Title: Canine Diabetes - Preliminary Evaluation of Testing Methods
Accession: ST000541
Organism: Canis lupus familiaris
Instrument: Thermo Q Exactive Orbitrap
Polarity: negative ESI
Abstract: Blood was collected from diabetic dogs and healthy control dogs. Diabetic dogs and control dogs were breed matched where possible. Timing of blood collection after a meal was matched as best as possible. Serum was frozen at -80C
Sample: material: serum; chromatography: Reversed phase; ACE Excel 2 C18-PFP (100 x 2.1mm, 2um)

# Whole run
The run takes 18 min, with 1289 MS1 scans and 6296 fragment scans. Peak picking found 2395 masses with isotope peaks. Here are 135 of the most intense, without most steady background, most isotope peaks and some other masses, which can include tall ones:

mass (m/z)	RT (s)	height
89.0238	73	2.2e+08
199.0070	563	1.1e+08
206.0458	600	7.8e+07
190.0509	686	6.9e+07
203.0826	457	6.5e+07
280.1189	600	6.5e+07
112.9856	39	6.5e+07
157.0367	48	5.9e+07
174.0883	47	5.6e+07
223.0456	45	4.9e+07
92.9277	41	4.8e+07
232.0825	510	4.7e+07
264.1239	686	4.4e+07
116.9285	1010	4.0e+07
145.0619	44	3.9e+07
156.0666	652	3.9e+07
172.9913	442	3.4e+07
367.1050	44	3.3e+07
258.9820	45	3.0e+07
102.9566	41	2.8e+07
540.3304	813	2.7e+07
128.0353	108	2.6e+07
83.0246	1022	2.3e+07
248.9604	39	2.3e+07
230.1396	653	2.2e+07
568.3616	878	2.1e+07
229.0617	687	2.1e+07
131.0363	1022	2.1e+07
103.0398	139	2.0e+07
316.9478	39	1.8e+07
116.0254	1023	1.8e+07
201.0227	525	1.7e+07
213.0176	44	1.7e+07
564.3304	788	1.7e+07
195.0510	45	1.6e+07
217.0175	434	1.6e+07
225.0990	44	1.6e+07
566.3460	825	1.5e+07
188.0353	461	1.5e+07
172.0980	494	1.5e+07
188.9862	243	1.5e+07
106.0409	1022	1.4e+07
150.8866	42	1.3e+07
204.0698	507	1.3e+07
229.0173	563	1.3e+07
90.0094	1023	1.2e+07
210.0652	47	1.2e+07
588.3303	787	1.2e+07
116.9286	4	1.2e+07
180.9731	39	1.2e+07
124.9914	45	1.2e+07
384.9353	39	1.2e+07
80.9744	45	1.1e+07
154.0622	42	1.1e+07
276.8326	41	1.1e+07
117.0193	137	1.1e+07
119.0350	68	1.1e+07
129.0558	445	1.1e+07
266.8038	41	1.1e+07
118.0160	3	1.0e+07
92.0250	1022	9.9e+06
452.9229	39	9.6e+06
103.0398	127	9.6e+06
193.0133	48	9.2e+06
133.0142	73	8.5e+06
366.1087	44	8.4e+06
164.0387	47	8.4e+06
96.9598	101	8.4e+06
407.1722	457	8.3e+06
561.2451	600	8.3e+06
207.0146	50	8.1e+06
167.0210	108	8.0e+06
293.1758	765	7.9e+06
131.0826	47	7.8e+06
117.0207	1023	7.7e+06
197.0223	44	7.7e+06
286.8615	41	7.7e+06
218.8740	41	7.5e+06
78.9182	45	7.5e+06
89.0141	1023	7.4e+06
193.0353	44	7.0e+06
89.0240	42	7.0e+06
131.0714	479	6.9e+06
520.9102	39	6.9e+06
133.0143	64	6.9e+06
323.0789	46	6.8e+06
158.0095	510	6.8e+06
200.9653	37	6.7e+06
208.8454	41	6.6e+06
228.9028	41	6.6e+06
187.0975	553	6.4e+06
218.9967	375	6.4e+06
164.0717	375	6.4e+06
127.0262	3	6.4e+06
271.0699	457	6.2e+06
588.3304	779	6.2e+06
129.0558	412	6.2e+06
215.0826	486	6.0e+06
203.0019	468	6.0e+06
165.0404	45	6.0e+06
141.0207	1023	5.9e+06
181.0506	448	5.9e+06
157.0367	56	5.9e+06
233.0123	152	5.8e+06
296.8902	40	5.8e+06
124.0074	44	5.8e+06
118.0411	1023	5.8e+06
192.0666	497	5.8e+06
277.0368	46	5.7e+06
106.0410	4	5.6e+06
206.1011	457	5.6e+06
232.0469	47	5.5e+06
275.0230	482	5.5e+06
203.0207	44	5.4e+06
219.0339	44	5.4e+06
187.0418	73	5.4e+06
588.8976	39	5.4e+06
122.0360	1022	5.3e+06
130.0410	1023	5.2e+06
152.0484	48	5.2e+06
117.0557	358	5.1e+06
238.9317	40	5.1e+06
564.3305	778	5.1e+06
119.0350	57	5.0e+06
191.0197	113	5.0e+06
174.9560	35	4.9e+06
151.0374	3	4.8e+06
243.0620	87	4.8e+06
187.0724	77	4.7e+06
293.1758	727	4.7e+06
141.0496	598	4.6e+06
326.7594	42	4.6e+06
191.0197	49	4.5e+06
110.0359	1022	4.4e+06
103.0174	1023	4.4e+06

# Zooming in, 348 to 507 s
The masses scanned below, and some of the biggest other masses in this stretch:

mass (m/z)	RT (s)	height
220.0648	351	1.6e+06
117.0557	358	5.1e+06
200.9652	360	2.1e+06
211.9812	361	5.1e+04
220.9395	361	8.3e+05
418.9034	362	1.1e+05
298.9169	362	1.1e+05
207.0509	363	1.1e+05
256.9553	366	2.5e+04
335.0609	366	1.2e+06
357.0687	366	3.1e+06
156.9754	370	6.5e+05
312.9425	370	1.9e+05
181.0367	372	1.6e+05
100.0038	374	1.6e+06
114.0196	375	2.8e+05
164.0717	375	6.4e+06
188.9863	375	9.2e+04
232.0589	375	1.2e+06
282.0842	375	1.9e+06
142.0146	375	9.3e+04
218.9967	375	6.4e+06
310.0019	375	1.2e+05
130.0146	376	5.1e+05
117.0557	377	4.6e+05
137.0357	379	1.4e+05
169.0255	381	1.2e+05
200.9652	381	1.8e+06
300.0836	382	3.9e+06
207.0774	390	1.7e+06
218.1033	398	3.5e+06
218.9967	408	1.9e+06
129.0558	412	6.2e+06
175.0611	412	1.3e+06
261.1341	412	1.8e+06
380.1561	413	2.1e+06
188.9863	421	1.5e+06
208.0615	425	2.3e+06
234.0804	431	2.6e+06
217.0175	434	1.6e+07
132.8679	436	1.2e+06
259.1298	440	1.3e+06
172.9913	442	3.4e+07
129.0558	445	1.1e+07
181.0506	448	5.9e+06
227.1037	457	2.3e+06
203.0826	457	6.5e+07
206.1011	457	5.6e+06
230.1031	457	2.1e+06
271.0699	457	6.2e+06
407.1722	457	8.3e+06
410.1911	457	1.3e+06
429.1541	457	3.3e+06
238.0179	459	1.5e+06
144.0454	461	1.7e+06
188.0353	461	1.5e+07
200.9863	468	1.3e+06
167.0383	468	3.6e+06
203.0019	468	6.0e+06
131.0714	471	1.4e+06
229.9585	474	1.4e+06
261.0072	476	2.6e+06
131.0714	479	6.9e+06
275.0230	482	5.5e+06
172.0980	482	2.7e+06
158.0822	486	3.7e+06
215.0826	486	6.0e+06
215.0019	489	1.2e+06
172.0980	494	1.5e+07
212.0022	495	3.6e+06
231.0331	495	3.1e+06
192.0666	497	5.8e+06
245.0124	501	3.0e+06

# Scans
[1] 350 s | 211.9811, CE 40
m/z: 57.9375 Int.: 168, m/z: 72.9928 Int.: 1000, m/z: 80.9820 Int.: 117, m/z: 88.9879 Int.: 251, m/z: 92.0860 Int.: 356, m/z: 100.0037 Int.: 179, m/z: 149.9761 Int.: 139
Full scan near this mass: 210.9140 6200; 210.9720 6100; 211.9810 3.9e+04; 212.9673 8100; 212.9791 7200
Not annotated.

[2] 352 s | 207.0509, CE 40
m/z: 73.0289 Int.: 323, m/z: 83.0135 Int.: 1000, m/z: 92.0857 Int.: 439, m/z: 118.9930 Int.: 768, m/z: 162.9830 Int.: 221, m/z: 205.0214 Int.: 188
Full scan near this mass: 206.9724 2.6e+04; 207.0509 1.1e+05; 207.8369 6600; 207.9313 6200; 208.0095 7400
The ion is C7H11O7-. Much of the strong signal is not assigned to this ion.

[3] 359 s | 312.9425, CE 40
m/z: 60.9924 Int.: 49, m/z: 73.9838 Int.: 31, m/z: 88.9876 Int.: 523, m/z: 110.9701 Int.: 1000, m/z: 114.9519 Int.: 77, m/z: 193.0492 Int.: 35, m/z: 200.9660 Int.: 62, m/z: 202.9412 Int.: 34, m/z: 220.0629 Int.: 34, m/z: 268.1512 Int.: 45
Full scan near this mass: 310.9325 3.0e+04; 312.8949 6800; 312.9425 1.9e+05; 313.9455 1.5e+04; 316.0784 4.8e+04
Likely inorganic or metal-containing ion.

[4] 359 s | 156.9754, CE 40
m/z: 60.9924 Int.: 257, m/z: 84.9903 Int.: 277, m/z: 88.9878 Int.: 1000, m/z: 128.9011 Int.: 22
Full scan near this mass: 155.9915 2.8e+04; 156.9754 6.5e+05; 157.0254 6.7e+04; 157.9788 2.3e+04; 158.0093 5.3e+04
Likely magnesium adduct ion: MgC5H2O3Na-.

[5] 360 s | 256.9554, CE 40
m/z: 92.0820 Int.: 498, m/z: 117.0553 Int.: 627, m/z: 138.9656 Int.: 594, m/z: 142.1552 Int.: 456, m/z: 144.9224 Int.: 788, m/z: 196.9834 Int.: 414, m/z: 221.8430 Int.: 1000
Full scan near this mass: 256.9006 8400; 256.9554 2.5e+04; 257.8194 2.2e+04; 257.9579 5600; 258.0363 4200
Likely inorganic or metal-containing ion.

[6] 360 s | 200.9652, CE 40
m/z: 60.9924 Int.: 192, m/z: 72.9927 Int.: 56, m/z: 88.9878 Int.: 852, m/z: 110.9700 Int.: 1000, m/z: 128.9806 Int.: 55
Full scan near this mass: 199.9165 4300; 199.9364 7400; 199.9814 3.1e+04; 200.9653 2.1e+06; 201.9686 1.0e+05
Likely inorganic or metal-containing ion.

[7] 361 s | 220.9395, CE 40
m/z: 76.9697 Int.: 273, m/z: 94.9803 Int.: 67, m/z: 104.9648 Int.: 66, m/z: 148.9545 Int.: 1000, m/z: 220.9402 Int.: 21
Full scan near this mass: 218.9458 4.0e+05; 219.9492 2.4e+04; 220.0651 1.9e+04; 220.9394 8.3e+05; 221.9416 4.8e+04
Likely inorganic or metal-containing ion.

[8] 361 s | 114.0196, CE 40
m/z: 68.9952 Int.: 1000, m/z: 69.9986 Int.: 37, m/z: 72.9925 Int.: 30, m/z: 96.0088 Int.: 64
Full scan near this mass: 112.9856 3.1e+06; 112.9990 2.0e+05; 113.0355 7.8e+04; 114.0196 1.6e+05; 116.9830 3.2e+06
Ion C4H4NO3-, likely [M-H]- of C4H5NO3; structure open. Much of the strong signal is not assigned to this ion.

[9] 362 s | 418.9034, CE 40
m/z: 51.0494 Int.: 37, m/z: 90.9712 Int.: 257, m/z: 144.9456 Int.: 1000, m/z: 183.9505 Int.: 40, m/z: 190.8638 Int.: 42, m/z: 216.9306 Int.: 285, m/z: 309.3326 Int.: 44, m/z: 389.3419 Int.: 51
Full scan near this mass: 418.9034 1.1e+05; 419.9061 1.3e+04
Likely inorganic or metal-containing ion.

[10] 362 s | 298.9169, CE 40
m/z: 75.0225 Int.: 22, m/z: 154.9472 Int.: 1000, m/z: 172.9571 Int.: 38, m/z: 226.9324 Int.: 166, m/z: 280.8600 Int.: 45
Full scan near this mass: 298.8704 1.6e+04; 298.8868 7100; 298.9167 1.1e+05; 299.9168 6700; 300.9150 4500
Likely inorganic or metal-containing ion.

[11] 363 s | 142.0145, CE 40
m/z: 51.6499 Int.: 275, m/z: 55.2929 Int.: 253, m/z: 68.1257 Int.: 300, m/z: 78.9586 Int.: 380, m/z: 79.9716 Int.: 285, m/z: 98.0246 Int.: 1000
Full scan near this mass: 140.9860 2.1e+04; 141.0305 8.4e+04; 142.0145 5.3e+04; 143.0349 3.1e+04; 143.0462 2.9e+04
The ion is C5H4NO4-. Much of the strong signal is not assigned to this ion.

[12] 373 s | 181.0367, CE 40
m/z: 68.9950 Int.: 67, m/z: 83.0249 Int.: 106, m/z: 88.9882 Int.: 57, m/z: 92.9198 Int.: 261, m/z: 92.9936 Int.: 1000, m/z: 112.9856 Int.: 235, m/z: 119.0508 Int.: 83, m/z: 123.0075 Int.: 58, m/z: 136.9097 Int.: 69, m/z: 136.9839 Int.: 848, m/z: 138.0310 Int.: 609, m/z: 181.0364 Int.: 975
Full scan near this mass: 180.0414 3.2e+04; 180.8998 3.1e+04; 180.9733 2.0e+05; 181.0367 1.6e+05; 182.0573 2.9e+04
Tentative composition C6H5N4O3-. This ion alone may not settle the call. Much of the strong signal is not assigned to this ion. The spectrum may be mixed.

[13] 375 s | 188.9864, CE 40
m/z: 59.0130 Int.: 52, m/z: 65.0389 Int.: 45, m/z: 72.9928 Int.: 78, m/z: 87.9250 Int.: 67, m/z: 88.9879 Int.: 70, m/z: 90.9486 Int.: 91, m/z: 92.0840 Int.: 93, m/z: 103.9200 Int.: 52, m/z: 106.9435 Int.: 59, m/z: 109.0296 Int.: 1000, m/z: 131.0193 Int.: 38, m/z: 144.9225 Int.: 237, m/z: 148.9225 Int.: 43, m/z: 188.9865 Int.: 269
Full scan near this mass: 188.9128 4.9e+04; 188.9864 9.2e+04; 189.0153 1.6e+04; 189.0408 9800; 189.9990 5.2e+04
Tentative composition C6H5O5S-. This ion alone may not settle the call.
Fragment ions: 59.0130 = C2H3O2- (C4H2O3S lost) | 65.0389 = C5H5- (CO5S lost) | 72.9928 = C2HO3- (C4H4O2S lost) | 88.9879 = C2HO4- (C4H4OS lost) | 109.0296 = C6H5O2- (SO3 lost) | 188.9865 = precursor

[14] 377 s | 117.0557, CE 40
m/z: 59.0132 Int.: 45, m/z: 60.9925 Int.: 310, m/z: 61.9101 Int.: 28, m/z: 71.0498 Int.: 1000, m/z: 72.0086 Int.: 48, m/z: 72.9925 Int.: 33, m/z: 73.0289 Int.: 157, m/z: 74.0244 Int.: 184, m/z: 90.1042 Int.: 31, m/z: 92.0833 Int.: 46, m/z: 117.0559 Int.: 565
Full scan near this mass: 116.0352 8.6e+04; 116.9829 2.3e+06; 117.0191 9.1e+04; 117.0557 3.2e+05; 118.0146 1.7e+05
The ion is C5H9O3-. A better scan would help confirm this. The spectrum may be mixed.
Fragment ions: 59.0132 = C2H3O2- (C3H6O lost) | 60.9925 = CHO3- (C4H8 lost) | 71.0498 = C4H7O- (CH2O2 lost) | 73.0289 = C3H5O2- (C2H4O lost) | 117.0559 = precursor

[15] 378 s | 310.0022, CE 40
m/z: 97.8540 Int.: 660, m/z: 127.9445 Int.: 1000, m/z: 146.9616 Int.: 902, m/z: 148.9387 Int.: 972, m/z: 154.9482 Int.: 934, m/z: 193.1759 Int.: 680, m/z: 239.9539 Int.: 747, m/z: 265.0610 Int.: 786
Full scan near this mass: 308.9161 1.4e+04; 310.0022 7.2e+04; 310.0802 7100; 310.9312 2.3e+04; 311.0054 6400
Likely inorganic or metal-containing ion.

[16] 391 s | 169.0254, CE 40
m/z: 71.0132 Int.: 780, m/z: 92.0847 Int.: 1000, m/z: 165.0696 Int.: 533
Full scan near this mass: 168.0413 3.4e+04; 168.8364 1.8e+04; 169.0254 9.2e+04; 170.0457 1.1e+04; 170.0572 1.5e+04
The ion is C6H5N2O4-. A better scan would help confirm this.

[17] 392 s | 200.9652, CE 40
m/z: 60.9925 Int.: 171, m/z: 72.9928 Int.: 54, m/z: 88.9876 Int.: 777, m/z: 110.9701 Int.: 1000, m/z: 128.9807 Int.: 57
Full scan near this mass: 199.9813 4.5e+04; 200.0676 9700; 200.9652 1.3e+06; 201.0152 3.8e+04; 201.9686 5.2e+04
Likely inorganic or metal-containing ion.

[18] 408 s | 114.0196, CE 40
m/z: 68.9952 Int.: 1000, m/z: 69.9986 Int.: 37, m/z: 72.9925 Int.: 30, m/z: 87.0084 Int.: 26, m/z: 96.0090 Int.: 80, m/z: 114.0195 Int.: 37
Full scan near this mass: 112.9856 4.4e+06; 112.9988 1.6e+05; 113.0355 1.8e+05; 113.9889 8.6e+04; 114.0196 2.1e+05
Ion C4H4NO3-, likely [M-H]- of C4H5NO3; structure open. Much of the strong signal is not assigned to this ion.

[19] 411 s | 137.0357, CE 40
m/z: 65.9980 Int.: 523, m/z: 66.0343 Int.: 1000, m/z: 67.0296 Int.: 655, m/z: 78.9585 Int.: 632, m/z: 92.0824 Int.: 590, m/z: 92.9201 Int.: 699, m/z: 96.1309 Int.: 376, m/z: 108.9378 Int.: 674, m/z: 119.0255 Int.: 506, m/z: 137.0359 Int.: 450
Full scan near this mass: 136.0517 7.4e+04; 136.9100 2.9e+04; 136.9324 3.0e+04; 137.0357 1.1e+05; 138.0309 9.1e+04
The ion is C6H5N2O2-. The spectrum may be mixed.

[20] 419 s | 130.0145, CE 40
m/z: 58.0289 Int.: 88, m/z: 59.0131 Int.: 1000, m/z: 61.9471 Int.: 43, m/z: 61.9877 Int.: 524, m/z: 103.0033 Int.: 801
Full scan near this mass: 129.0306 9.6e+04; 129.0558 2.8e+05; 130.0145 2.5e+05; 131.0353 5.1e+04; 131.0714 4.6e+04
The ion is C4H4NO4-.
Fragment ions: 58.0289 = C2H4NO- (C2O3 lost) | 59.0131 = C2H3O2- (C2HNO2 lost) | 103.0033 = C3H3O4- (HCN lost)

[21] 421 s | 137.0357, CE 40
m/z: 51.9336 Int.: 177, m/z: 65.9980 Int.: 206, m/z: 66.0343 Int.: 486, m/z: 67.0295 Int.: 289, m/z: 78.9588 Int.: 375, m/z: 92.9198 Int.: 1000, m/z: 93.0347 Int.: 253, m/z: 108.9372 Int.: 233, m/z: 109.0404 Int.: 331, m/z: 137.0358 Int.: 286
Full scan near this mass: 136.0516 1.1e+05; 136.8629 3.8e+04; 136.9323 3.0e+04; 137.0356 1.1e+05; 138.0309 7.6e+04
The ion is C6H5N2O2-. The spectrum may be mixed.

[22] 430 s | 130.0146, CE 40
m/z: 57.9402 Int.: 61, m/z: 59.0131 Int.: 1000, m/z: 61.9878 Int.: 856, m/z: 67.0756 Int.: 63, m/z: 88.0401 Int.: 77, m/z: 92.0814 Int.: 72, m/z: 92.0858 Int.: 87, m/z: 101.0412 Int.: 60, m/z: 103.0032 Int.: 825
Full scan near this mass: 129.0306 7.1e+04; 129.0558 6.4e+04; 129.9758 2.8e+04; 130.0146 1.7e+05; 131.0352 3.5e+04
The ion is C4H4NO4-.
Fragment ions: 59.0131 = C2H3O2- (C2HNO2 lost) | 103.0032 = C3H3O4- (HCN lost)

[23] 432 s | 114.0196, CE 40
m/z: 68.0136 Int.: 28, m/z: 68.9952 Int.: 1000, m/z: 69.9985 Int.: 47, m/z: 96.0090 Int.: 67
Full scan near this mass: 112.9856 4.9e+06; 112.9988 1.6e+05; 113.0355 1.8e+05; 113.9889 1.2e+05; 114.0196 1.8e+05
Ion C4H4NO3-, likely [M-H]- of C4H5NO3; structure open. Much of the strong signal is not assigned to this ion.

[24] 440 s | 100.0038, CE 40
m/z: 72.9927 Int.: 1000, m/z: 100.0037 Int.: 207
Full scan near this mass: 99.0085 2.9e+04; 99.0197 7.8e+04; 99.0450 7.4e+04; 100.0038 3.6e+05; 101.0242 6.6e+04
Ion C3H2NO3-, likely [M-H]- of C3H3NO3; structure open. A better scan would help confirm this.
Fragment ions: 72.9927 = C2HO3- (HCN lost) | 100.0037 = precursor
Chance of each structure for C3H3NO3 [M-H]-: 4-hydroxy-2H-1,2-oxazol-5-one, O=c1o[nH]cc1O (0.08) | 2-cyano-2-hydroxyacetic acid, N#CC(O)C(=O)O (in silico) (0.05) | 1,3-oxazole-4,5-diol, Oc1ncoc1O (0.03) | none of these (0.84)

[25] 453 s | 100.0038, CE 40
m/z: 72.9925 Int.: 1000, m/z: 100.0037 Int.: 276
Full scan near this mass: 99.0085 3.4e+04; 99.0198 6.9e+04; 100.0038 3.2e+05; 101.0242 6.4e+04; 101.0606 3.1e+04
Ion C3H2NO3-, likely [M-H]- of C3H3NO3; structure open. A better scan would help confirm this.
Fragment ions: 72.9925 = C2HO3- (HCN lost) | 100.0037 = precursor
Chance of each structure for C3H3NO3 [M-H]-: 4-hydroxy-2H-1,2-oxazol-5-one, O=c1o[nH]cc1O (0.07) | 2-cyano-2-hydroxyacetic acid, N#CC(O)C(=O)O (in silico) (0.04) | none of these (0.89)

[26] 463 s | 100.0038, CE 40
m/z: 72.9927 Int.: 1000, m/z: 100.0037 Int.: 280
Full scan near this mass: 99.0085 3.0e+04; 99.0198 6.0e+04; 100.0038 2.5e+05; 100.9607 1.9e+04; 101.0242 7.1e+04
Ion C3H2NO3-, likely [M-H]- of C3H3NO3; structure open. A better scan would help confirm this.
Fragment ions: 72.9927 = C2HO3- (HCN lost) | 100.0037 = precursor
Chance of each structure for C3H3NO3 [M-H]-: 2-cyano-2-hydroxyacetic acid, N#CC(O)C(=O)O (in silico) (0.11) | 4-hydroxy-2H-1,2-oxazol-5-one, O=c1o[nH]cc1O (0.03) | none of these (0.86)

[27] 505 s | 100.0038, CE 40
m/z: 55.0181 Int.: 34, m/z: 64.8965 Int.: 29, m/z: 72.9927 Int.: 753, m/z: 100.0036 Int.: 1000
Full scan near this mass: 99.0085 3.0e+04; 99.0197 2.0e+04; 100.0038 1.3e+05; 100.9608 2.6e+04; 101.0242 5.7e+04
Ion C3H2NO3-, likely [M-H]- of C3H3NO3; structure open.
Fragment ions: 72.9927 = C2HO3- (HCN lost) | 100.0036 = precursor
Chance of each structure for C3H3NO3 [M-H]-: 2-cyano-2-hydroxyacetic acid, N#CC(O)C(=O)O (in silico) (0.16) | 4-hydroxy-2H-1,2-oxazol-5-one, O=c1o[nH]cc1O (0.05) | none of these (0.79)

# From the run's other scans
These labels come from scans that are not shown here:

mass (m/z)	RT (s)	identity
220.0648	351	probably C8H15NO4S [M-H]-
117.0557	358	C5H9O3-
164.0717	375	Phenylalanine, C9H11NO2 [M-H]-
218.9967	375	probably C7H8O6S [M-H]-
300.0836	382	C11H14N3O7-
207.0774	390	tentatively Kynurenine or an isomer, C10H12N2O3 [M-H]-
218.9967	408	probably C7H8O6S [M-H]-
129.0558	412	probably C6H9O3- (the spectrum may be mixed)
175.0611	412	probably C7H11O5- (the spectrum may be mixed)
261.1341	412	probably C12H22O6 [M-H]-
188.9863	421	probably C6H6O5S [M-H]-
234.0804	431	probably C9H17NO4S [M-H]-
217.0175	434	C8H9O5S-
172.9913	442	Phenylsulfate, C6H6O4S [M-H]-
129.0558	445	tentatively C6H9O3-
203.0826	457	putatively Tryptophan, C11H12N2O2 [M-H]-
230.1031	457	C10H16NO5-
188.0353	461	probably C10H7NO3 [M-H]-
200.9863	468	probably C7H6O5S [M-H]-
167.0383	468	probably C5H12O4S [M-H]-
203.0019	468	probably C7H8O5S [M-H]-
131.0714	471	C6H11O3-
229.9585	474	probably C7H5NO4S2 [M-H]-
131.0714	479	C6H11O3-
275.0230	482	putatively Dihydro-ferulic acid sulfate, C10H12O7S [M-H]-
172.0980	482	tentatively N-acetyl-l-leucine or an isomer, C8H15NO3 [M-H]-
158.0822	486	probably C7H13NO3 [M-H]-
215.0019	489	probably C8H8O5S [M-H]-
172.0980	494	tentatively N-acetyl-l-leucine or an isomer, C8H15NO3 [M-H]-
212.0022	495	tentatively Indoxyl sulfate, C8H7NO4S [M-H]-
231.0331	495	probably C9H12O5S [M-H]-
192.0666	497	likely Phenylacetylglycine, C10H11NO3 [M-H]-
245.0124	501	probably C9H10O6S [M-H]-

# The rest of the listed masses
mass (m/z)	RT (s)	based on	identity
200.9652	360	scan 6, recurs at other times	probably an inorganic or metal-containing ion (perhaps background, or a peak's tail)
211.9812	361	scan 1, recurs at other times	unassigned (perhaps background, or a peak's tail)
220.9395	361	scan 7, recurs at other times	probably an inorganic or metal-containing ion (perhaps background, or a peak's tail)
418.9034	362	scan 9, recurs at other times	probably an inorganic or metal-containing ion (perhaps background, or a peak's tail)
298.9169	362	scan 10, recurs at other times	probably an inorganic or metal-containing ion (perhaps background, or a peak's tail)
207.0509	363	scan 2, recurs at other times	probably C7H11O7- (the spectrum may be mixed) (perhaps background, or a peak's tail)
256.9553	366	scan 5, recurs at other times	probably an inorganic or metal-containing ion (perhaps background, or a peak's tail)
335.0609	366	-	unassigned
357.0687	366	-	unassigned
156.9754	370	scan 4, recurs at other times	probably a magnesium adduct ion (perhaps background, or a peak's tail)
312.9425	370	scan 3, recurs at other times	probably an inorganic or metal-containing ion (perhaps background, or a peak's tail)
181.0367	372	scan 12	tentatively C6H5N4O3- (the spectrum may be mixed)
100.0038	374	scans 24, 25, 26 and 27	probably C3H3NO3 [M-H]-
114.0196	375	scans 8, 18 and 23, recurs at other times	probably C4H5NO3 [M-H]- (the spectrum may be mixed) (perhaps background, or a peak's tail)
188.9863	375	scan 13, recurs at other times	tentatively C6H5O5S- (perhaps background, or a peak's tail)
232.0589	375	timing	probably [M-H+HCOONa]- of the molecule that gives 164.0717 (Phenylalanine)
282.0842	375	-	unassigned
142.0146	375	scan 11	probably C5H4NO4- (the spectrum may be mixed)
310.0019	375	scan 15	probably an inorganic or metal-containing ion
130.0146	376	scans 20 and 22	C4H4NO4-
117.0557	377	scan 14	probably C5H9O3- (the spectrum may be mixed)
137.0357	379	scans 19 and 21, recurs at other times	probably C6H5N2O2- (the spectrum may be mixed) (perhaps background, or a peak's tail)
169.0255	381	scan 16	probably C6H5N2O4-
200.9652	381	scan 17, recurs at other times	probably an inorganic or metal-containing ion (perhaps background, or a peak's tail)
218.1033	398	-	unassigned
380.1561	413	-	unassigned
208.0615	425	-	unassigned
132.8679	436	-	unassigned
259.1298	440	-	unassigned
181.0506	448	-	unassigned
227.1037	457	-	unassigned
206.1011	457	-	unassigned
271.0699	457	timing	probably [M-H+HCOONa]- of the molecule that gives 203.0826 (putatively Tryptophan)
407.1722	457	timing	probably [2M-H]- of the molecule that gives 203.0826 (putatively Tryptophan)
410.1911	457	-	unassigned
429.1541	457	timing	probably [2M+Na-2H]- of the molecule that gives 203.0826 (putatively Tryptophan)
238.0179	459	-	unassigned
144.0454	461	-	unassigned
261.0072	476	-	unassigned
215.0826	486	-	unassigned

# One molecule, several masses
- At 375 s, 2 masses probably come from one molecule, Phenylalanine (C9H11NO2): 164.0717 [M-H]- and 232.0589 [M-H+HCOONa]-.
- At 457 s, 4 masses probably come from one molecule, putatively Tryptophan (C11H12N2O2): 203.0826 [M-H]-, 271.0699 [M-H+HCOONa]-, 407.1722 [2M-H]- and 429.1541 [2M+Na-2H]-.